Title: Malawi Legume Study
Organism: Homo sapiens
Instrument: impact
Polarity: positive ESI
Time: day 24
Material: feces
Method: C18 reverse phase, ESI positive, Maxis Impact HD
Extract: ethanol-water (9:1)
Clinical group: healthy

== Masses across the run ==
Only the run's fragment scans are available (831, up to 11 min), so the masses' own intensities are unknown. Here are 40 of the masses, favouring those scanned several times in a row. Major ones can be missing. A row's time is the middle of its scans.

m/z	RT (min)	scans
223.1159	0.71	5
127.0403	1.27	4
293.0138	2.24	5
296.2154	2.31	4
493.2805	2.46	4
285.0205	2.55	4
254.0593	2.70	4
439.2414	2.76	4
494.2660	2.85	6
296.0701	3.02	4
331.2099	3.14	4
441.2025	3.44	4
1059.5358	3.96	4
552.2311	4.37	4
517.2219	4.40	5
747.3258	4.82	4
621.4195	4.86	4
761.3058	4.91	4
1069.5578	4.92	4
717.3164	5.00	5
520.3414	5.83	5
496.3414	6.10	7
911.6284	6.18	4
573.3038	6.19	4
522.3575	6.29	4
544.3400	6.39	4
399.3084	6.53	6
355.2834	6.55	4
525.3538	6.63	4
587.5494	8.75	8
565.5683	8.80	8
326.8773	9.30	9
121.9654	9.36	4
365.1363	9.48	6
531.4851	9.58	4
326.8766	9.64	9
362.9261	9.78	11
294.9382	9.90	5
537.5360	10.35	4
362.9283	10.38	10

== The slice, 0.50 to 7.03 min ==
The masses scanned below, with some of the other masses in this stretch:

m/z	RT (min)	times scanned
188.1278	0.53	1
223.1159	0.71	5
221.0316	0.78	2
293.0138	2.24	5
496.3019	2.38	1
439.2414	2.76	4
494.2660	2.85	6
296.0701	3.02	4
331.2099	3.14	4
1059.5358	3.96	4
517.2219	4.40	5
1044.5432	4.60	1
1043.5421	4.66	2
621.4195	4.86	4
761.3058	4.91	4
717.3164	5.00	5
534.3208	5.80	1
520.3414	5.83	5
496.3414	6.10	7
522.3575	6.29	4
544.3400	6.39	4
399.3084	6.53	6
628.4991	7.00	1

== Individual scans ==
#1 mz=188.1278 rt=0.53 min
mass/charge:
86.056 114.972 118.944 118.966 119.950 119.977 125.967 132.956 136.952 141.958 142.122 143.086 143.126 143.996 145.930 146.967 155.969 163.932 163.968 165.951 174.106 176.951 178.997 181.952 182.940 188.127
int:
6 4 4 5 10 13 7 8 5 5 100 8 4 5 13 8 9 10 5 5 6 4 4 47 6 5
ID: Neutral losses: CH2O2 to 142.122. Ion C9H18NO3+, likely [M+H]+ of C9H17NO3; structure open. (p = 0.86) Likely class: Carboxylic acids and derivatives.

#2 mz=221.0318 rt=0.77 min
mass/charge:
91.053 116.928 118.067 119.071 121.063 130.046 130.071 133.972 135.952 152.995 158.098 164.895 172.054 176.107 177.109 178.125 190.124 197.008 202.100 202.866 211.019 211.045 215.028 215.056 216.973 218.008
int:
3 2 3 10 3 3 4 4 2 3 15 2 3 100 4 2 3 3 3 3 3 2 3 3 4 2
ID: Unassigned.

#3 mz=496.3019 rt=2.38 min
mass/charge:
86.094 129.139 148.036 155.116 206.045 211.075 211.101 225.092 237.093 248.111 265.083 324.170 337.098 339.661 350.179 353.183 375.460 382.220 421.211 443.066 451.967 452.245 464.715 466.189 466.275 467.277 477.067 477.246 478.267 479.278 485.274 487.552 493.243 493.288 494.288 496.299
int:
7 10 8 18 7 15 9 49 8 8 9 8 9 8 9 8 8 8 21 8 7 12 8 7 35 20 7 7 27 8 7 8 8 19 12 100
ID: Neutral losses: NH3 to 479.278. Ion C28H39N4O4+, likely [M+H]+ of C28H38N4O4; structure open. The selected precursor is its M+1 isotope peak. (p = 0.86)

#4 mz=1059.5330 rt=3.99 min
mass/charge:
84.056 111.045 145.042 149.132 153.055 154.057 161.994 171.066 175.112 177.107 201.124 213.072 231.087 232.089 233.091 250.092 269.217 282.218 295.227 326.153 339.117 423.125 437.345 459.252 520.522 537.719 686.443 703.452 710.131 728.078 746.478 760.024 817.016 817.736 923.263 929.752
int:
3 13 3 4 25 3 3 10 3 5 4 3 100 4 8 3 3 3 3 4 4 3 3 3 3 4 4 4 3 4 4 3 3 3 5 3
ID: Tentative composition C52H83O22+. This scan alone may not settle the call. (p = 0.78)

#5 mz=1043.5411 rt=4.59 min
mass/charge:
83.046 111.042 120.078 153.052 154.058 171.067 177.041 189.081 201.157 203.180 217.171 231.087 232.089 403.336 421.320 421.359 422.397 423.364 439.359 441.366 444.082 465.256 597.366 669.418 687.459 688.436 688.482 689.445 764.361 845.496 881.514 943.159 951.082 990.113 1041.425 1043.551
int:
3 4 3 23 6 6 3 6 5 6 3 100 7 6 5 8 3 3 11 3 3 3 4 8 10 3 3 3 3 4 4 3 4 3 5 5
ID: Tentative composition C52H83O21+. (p = 0.80)

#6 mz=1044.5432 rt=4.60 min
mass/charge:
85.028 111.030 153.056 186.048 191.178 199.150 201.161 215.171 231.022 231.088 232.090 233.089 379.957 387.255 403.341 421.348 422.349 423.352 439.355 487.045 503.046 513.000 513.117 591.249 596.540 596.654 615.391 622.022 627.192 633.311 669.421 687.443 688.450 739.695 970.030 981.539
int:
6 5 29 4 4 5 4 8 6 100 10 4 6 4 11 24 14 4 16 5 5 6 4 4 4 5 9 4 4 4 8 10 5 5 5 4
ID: Tentative composition C52H83O21+. The selected precursor is its M+1 isotope peak. (p = 0.79)

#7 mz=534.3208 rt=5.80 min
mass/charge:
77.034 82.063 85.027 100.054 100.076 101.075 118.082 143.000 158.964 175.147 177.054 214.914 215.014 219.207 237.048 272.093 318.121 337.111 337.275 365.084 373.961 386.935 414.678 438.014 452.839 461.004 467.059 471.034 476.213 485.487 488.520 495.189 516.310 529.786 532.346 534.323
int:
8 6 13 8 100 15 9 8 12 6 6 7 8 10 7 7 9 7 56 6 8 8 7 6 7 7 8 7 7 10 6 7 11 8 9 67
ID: Neutral losses: H2O to 516.310. [M+H]+ of C26H48NO8P; a weak lead is CCCCCC=CCC=CCCCCCCCC(=O)OCC(O)COP(=O)(O)OCCNC(=O)CC or something close to it. (p = 0.68) Likely class: Glycerophospholipids.

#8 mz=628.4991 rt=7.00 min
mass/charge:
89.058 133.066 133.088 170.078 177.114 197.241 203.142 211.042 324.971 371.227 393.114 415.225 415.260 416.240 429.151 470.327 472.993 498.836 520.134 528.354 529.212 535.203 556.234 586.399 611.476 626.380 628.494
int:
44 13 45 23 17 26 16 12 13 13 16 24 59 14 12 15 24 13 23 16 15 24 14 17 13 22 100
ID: Neutral losses: NH3 to 611.476. Tentative composition C32H70NO10+. Much of the strong signal is not assigned to this ion.

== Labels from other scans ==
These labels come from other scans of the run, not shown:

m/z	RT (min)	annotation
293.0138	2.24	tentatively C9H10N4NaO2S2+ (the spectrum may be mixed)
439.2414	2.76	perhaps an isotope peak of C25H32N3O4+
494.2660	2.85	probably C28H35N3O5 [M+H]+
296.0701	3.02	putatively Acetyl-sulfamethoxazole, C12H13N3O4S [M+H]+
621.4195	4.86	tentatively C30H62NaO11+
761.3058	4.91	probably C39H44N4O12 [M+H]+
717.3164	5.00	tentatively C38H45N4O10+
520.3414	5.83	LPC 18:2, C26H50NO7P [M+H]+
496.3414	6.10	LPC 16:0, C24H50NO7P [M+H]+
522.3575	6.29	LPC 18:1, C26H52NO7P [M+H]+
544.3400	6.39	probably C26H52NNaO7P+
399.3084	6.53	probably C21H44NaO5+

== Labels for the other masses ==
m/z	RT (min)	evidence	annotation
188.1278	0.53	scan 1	probably C9H17NO3 [M+H]+
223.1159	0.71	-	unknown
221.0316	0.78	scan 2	unknown
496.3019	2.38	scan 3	perhaps an isotope peak of C28H39N4O4+
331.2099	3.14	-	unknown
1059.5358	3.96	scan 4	tentatively C52H83O22+
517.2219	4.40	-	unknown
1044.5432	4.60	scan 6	perhaps an isotope peak of C52H83O21+
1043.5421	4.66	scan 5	tentatively C52H83O21+
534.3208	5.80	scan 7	tentatively CCCCCC=CCC=CCCCCCCCC(=O)OCC(O)COP(=O)(O)OCCNC(=O)CC or an isomer, C26H48NO8P [M+H]+
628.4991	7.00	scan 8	tentatively C32H70NO10+ (the spectrum may be mixed)